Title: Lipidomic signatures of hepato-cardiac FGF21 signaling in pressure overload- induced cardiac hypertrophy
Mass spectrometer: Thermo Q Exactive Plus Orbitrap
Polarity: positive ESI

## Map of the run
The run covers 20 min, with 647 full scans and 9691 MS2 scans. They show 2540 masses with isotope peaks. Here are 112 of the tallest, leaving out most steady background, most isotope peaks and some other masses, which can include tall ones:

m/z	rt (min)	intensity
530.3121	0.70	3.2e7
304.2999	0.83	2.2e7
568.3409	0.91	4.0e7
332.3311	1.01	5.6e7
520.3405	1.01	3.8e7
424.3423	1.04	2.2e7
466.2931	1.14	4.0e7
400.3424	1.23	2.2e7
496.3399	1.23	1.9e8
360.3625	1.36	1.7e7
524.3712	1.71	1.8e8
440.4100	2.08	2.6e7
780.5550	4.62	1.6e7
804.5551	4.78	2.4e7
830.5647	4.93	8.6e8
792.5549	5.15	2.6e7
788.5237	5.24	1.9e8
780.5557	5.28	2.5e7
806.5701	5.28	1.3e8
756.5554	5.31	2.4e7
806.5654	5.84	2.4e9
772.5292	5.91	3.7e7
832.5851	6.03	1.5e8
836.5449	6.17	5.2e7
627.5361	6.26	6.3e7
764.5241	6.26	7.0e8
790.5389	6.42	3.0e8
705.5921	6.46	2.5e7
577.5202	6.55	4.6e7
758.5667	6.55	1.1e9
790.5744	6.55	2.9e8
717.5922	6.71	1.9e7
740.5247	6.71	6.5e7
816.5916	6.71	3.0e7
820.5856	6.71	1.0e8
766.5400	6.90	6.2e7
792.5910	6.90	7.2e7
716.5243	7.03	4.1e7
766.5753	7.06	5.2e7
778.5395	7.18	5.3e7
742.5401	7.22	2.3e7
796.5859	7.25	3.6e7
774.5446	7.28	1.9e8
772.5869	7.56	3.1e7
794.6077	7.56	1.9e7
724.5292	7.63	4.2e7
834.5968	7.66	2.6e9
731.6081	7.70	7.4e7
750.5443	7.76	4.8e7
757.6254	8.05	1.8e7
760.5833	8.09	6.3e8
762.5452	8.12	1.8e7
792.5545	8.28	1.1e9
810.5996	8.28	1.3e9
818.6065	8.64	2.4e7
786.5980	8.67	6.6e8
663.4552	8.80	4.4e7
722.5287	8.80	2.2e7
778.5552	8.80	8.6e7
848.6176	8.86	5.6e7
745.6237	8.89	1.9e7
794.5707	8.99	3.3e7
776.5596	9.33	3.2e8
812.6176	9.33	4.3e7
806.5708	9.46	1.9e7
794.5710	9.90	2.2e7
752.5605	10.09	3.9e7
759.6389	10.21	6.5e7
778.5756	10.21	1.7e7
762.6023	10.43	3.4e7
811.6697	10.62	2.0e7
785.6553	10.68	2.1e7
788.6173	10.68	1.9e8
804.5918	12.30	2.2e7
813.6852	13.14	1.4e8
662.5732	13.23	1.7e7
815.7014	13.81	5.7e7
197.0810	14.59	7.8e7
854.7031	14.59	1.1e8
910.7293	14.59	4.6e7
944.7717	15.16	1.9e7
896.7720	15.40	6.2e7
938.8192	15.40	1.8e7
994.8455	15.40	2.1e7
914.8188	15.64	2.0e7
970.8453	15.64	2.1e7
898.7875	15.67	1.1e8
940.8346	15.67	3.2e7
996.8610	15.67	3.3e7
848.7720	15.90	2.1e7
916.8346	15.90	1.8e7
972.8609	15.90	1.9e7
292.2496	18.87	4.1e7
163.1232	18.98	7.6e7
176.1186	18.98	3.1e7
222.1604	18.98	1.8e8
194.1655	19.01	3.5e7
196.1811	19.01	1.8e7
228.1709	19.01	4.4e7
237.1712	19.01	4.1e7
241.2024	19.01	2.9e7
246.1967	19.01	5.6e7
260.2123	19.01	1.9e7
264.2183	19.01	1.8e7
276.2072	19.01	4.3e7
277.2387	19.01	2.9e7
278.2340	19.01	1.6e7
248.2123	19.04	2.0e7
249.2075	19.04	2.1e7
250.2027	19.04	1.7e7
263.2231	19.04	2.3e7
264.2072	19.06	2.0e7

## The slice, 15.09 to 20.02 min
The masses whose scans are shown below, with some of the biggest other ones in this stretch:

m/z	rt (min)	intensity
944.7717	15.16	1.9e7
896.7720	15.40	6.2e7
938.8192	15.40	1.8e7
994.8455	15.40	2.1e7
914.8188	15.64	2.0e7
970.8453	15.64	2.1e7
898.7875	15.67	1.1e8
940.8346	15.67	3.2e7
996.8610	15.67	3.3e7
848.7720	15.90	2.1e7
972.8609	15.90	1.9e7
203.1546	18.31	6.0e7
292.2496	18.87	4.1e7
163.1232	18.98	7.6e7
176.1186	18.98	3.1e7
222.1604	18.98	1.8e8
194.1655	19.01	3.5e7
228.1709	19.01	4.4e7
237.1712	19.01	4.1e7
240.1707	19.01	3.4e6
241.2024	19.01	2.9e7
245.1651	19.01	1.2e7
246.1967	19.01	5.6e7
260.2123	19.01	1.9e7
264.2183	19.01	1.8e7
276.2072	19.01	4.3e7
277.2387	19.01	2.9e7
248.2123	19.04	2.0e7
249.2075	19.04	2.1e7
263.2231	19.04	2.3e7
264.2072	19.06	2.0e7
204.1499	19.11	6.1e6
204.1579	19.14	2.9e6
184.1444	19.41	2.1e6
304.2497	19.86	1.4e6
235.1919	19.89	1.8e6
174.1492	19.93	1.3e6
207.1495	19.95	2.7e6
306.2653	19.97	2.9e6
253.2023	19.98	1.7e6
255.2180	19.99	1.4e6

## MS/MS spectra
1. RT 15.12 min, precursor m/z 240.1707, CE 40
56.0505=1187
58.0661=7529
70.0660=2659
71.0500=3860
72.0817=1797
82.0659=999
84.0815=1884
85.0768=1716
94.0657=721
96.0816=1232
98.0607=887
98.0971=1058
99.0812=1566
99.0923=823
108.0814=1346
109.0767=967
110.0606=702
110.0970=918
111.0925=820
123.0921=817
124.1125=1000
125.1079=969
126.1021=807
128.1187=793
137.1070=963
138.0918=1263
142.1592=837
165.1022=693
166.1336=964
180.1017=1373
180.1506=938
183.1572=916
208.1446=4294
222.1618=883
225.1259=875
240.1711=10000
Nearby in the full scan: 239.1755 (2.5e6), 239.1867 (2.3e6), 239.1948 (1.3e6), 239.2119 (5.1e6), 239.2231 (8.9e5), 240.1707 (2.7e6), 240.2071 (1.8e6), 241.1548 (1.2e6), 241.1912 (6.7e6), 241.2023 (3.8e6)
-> Ion formula probably C12H22N3O2+. This ion alone may not settle the call. The spectrum may be mixed.
Peaks:
- 240.1711 precursor
- 222.1618 C12H20N3O+ (H2O lost)
- 208.1446 C11H18N3O+ (CH4O lost)
- 180.1506 C10H18N3+ (C2H4O2 lost)
- 165.1022 C9H13N2O+ (C3H9NO lost)
- 142.1592 C9H20N+ (C3H2N2O2 lost)
- 138.0918 C8H12NO+ (C4H10N2O lost)
- 128.1187 C6H14N3+ (C6H8O2 lost)
- 125.1079 C7H13N2+ (C5H9NO2 lost)
- 124.1125 C8H14N+ (C4H8N2O2 lost)
- 123.0921 C7H11N2+ (C5H11NO2 lost)
- 111.0925 C6H11N2+ (C6H11NO2 lost)
- 110.0970 C7H12N+ (C5H10N2O2 lost)
- 110.0606 C6H8NO+ (C6H14N2O lost)
- 109.0767 C6H9N2+ (C6H13NO2 lost)
- 108.0814 C7H10N+ (C5H12N2O2 lost)
- 99.0923 C5H11N2+ (C7H11NO2 lost)
- 99.0812 C6H11O+ (C6H11N3O lost)
- 98.0971 C6H12N+ (C6H10N2O2 lost)
- 98.0607 C5H8NO+ (C7H14N2O lost)
- 96.0816 C6H10N+ (C6H12N2O2 lost)
- 94.0657 C6H8N+ (C6H14N2O2 lost)
- 85.0768 C4H9N2+ (C8H13NO2 lost)
- 84.0815 C5H10N+ (C7H12N2O2 lost)
- 82.0659 C5H8N+ (C7H14N2O2 lost)
- 72.0817 C4H10N+ (C8H12N2O2 lost)
- 71.0500 C4H7O+ (C8H15N3O lost)
- 70.0660 C4H8N+ (C8H14N2O2 lost)
- 58.0661 C3H8N+ (C9H14N2O2 lost)
- 56.0505 C3H6N+ (C9H16N2O2 lost)

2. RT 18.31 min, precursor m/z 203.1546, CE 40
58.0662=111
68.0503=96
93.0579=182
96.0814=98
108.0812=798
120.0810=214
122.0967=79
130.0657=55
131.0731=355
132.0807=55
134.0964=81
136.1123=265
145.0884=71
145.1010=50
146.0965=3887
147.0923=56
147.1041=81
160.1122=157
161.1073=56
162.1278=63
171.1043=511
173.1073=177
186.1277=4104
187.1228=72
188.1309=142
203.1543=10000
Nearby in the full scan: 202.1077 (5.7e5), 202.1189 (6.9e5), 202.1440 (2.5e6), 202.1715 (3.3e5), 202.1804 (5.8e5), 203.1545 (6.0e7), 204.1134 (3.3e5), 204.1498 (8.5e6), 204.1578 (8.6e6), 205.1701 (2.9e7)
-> Composition C13H19N2+; not identified further.
Peaks:
- 203.1543 precursor
- 173.1073 C11H13N2+ (C2H6 lost)
- 171.1043 C12H13N+•
- 146.0965 C10H12N+ (C3H7N lost)
- 136.1123 C9H14N+ (C4H5N lost)
- 108.0812 C7H10N+ (C6H9N lost)

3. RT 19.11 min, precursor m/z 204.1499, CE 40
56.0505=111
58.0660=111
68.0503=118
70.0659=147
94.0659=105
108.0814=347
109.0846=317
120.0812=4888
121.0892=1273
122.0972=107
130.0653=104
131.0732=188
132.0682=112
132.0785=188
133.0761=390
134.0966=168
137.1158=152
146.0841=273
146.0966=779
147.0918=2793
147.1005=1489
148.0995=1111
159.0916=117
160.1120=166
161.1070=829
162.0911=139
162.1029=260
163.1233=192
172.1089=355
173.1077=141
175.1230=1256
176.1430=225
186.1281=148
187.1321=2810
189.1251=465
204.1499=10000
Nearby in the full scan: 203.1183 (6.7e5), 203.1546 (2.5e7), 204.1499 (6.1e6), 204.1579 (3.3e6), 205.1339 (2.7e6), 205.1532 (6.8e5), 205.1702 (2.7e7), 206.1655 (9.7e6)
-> Ion formula probably C12H18N3+.
Peaks:
- 204.1499 precursor
- 175.1230 C11H15N2+ (CH3N lost)
- 162.1029 C9H12N3+ (C3H6 lost)
- 148.0995 C9H12N2+•
- 147.0918 C9H11N2+ (C3H7N lost)
- 146.0966 C10H12N+ (C2H6N2 lost)
- 133.0761 C8H9N2+ (C4H9N lost)
- 121.0892 C8H11N+•
- 108.0814 C7H10N+ (C5H8N2 lost)

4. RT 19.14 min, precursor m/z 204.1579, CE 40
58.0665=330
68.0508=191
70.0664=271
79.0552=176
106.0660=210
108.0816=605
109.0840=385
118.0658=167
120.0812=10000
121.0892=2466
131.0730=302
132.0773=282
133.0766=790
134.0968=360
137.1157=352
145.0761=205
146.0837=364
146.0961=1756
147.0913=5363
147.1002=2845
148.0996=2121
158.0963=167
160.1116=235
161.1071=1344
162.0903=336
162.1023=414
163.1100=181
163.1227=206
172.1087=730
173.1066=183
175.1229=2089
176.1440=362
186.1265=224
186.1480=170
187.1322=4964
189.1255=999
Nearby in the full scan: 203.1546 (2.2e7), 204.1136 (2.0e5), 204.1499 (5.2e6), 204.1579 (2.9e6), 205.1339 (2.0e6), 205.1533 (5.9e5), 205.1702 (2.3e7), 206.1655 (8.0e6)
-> Composition C13H19N2+; not identified further. What was isolated is the M+1 isotope of that ion. The spectrum may be mixed.

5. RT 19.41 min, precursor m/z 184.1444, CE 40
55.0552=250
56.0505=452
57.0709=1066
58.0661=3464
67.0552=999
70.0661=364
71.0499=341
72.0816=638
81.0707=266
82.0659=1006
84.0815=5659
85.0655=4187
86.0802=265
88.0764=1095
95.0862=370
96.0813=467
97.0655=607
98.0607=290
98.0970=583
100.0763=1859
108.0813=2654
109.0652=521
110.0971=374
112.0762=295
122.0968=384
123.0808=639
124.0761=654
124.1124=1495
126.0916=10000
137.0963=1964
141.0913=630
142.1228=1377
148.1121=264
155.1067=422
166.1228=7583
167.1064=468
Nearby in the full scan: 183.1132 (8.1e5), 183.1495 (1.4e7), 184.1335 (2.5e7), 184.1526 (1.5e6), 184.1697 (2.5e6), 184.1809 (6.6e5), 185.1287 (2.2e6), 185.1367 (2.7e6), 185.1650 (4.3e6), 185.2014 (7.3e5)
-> Ion formula probably C9H18N3O+. This ion alone may not settle the call. The spectrum may be mixed.
Peaks:
- 142.1228 C8H16NO+ (CH2N2 lost)
- 126.0916 C7H12NO+ (C2H6N2 lost)
- 124.1124 C8H14N+ (CH4N2O lost)
- 124.0761 C7H10NO+ (C2H8N2 lost)
- 123.0808 C8H11O+ (CH7N3 lost)
- 109.0652 C7H9O+ (C2H9N3 lost)
- 108.0813 C7H10N+ (C2H8N2O lost)
- 100.0763 C5H10NO+ (C4H8N2 lost)
- 98.0970 C6H12N+ (C3H6N2O lost)
- 97.0655 C6H9O+ (C3H9N3 lost)
- 96.0813 C6H10N+ (C3H8N2O lost)
- 88.0764 C4H10NO+ (C5H8N2 lost)
- 85.0655 C5H9O+ (C4H9N3 lost)
- 84.0815 C5H10N+ (C4H8N2O lost)
- 82.0659 C5H8N+ (C4H10N2O lost)
- 72.0816 C4H10N+ (C5H8N2O lost)
- 67.0552 C5H7+ (C4H11N3O lost)
- 58.0661 C3H8N+ (C6H10N2O lost)
- 57.0709 C4H9+ (C5H9N3O lost)
- 56.0505 C3H6N+ (C6H12N2O lost)

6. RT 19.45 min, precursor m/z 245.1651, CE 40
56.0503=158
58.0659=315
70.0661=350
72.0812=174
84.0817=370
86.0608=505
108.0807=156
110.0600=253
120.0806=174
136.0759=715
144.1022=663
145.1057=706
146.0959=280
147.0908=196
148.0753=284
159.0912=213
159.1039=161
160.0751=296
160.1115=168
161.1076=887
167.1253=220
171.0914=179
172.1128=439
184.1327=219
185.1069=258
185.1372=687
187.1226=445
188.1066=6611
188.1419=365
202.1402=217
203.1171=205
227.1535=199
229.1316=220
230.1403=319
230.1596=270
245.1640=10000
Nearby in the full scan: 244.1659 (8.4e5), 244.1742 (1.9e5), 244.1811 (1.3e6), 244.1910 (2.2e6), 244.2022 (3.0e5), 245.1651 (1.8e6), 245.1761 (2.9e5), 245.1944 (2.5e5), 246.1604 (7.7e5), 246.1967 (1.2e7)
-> Small ions: 172.1128 C12H14N+, 161.1076 C10H13N2+, 86.0608 C4H8NO+, 84.0817 C5H10N+, 70.0661 C4H8N+.

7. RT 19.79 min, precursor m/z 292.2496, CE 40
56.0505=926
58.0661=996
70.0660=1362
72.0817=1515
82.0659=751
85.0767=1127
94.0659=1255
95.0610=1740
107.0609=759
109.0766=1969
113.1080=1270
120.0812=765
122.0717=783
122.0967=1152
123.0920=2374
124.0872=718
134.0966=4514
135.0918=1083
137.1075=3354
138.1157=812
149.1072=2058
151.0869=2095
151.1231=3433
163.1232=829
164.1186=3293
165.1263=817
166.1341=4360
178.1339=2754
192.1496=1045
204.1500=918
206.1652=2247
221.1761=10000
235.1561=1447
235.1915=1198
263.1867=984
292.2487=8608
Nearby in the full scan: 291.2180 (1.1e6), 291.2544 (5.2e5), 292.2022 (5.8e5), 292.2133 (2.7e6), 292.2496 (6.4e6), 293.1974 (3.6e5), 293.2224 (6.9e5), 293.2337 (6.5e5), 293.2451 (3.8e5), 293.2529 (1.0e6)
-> Small ions: 164.1186 C9H14N3+, 137.1075 C8H13N2+, 124.0872 C6H10N3+, 123.0920 C7H11N2+, 122.0717 C6H8N3+, 113.1080 C6H13N2+, 109.0766 C6H9N2+, 107.0609 C6H7N2+, 95.0610 C5H7N2+, 85.0767 C4H9N2+, 82.0659 C5H8N+, 72.0817 C4H10N+, 70.0660 C4H8N+.

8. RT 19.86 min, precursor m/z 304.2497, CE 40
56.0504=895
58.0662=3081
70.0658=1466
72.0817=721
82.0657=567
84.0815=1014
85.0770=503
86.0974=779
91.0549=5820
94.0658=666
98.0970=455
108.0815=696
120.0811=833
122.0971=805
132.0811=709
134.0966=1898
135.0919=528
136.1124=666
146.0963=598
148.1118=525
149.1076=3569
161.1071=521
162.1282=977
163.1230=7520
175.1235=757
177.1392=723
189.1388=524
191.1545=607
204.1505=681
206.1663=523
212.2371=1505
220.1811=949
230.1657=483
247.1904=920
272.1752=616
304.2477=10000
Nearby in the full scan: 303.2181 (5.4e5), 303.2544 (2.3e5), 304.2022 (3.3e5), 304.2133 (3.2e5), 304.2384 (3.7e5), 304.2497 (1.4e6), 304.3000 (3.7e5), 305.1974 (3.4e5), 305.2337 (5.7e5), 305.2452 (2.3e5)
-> Small ions: 149.1076 C9H13N2+, 98.0970 C6H12N+, 94.0658 C6H8N+, 91.0549 C7H7+, 86.0974 C5H12N+, 85.0770 C4H9N2+, 84.0815 C5H10N+, 82.0657 C5H8N+, 72.0817 C4H10N+, 70.0658 C4H8N+. The spectrum may be mixed.

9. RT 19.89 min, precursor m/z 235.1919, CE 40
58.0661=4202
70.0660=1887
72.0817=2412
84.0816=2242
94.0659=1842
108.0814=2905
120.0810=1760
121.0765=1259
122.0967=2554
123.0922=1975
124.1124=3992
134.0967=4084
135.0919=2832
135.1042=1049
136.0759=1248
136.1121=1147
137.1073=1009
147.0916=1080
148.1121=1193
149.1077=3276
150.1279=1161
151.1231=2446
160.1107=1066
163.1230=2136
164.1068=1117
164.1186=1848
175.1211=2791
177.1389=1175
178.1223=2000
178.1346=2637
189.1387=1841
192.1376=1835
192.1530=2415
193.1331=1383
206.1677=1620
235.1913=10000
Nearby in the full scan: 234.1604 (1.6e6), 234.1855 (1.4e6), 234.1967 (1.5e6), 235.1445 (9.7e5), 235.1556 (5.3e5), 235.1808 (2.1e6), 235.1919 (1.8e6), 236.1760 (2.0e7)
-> Small ions: 164.1186 C9H14N3+, 149.1077 C9H13N2+, 124.1124 C8H14N+, 123.0922 C7H11N2+, 121.0765 C7H9N2+, 108.0814 C7H10N+, 94.0659 C6H8N+, 84.0816 C5H10N+, 72.0817 C4H10N+, 70.0660 C4H8N+. The spectrum may be mixed.

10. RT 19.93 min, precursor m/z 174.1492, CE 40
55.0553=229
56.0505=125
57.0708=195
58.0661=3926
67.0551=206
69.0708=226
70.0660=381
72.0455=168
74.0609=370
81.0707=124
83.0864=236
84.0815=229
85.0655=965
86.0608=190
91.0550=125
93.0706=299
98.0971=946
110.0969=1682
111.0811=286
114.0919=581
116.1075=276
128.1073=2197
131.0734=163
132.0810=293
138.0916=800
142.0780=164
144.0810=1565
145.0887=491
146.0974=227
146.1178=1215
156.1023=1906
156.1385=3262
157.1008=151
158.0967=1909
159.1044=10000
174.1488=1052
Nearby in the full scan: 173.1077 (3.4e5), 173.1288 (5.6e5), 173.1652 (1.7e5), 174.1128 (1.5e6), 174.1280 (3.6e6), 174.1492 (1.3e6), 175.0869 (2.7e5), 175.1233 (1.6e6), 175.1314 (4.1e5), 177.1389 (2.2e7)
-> C9H20NO2+; most likely C9H19NO2 as [M+H]+. No structure assigned. The spectrum may be mixed.

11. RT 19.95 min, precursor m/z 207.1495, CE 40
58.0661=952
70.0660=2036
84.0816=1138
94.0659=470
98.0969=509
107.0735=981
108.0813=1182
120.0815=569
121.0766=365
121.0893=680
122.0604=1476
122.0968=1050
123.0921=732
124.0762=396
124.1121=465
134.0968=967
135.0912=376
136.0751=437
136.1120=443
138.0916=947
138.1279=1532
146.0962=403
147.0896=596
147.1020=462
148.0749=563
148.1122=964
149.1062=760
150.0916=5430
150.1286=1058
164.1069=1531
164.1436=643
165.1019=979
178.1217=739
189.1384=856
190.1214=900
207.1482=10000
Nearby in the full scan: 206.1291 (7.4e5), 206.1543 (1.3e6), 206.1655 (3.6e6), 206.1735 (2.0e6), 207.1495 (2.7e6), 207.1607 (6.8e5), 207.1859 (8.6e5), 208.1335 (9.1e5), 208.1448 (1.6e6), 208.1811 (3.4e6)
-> Small ions: 164.1436 C11H18N+, 150.1286 C10H16N+, 138.1279 C9H16N+, 124.1121 C8H14N+, 124.0762 C7H10NO+, 123.0921 C7H11N2+, 122.0604 C7H8NO+, 121.0766 C7H9N2+, 108.0813 C7H10N+, 98.0969 C6H12N+, 94.0659 C6H8N+, 84.0816 C5H10N+, 70.0660 C4H8N+. The spectrum may be mixed.

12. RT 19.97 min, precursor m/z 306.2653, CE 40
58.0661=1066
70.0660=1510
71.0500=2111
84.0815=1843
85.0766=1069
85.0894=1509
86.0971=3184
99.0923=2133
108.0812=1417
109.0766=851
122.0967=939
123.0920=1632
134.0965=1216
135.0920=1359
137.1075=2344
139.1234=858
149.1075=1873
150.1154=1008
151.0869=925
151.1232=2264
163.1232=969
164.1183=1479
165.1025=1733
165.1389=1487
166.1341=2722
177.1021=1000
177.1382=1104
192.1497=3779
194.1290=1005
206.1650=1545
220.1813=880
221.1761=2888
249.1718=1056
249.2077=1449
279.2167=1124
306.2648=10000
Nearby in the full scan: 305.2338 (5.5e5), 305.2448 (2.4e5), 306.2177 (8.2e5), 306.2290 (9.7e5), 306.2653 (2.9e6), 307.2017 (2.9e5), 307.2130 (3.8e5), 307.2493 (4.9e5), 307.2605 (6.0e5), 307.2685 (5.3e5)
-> Small ions: 165.1389 C10H17N2+, 139.1234 C8H15N2+, 137.1075 C8H13N2+, 123.0920 C7H11N2+, 109.0766 C6H9N2+, 99.0923 C5H11N2+, 86.0971 C5H12N+, 85.0766 C4H9N2+, 84.0815 C5H10N+, 71.0500 C4H7O+, 70.0660 C4H8N+.

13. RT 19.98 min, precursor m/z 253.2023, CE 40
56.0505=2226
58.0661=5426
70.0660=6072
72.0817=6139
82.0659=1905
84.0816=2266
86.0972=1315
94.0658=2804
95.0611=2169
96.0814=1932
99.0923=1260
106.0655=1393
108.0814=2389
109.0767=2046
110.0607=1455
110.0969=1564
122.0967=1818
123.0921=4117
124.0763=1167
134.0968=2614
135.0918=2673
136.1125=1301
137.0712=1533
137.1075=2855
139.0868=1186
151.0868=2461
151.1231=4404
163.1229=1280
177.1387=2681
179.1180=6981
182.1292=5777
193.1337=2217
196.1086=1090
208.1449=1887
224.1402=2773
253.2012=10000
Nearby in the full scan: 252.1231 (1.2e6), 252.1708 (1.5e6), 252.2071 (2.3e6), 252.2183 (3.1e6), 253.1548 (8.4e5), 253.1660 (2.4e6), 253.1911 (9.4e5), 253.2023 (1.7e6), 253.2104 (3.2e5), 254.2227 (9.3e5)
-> Small ions: 137.1075 C8H13N2+, 136.1125 C9H14N+, 124.0763 C7H10NO+, 123.0921 C7H11N2+, 110.0969 C7H12N+, 110.0607 C6H8NO+, 109.0767 C6H9N2+, 108.0814 C7H10N+, 106.0655 C7H8N+, 99.0923 C5H11N2+, 96.0814 C6H10N+, 95.0611 C5H7N2+, 94.0658 C6H8N+, 86.0972 C5H12N+, 84.0816 C5H10N+, 82.0659 C5H8N+, 72.0817 C4H10N+, 70.0660 C4H8N+. The spectrum may be mixed.

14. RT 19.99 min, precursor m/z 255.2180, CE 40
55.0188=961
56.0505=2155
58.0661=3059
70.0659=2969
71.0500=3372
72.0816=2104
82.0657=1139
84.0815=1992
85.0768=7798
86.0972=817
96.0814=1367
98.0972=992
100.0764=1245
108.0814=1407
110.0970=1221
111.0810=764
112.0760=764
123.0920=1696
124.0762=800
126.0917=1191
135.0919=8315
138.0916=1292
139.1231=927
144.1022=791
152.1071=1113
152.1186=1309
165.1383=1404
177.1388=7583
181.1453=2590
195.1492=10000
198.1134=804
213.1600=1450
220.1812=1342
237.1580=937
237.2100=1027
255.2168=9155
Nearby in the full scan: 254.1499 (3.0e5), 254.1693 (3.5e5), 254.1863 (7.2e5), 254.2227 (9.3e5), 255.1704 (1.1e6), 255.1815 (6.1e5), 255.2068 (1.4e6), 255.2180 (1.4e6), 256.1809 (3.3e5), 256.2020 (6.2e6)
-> Small ions: 152.1186 C8H14N3+, 139.1231 C8H15N2+, 126.0917 C7H12NO+, 124.0762 C7H10NO+, 123.0920 C7H11N2+, 112.0760 C6H10NO+, 110.0970 C7H12N+, 108.0814 C7H10N+, 100.0764 C5H10NO+, 98.0972 C6H12N+, 96.0814 C6H10N+, 86.0972 C5H12N+, 85.0768 C4H9N2+, 84.0815 C5H10N+, 82.0657 C5H8N+, 72.0816 C4H10N+, 70.0659 C4H8N+. The spectrum may be mixed.

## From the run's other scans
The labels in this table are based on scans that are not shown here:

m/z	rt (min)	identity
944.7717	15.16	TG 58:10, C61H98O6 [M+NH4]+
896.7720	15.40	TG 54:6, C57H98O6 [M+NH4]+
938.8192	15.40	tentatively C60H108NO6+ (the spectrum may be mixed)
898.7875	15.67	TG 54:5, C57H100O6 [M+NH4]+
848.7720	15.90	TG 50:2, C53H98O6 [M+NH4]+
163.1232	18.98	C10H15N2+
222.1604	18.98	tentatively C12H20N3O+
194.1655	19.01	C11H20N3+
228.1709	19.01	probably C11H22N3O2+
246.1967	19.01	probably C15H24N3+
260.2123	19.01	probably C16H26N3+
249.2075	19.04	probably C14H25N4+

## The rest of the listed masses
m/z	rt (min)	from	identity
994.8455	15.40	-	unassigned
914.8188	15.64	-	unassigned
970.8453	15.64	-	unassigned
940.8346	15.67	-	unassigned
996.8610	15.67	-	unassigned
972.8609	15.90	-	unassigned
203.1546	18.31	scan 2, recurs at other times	C13H19N2+ (perhaps background, or a peak's tail)
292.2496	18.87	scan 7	unassigned
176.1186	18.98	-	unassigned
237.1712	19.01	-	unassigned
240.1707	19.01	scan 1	tentatively C12H22N3O2+ (the spectrum may be mixed)
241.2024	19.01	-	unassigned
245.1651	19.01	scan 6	unassigned
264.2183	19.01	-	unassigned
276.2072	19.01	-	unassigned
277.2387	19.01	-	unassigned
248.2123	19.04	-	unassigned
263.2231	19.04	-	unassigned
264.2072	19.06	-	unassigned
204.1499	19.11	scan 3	tentatively C12H18N3+
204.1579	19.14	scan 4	perhaps an isotope peak of C13H19N2+
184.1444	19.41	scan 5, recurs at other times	tentatively C9H18N3O+ (the spectrum may be mixed) (perhaps background, or a peak's tail)
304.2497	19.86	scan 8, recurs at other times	unassigned (perhaps background, or a peak's tail)
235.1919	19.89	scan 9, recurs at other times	unassigned (perhaps background, or a peak's tail)
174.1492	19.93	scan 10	probably C9H19NO2 [M+H]+ (the spectrum may be mixed)
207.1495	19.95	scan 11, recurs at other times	unassigned (perhaps background, or a peak's tail)
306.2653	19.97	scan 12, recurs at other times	unassigned (perhaps background, or a peak's tail)
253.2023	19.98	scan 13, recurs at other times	unassigned (perhaps background, or a peak's tail)
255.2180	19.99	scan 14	unassigned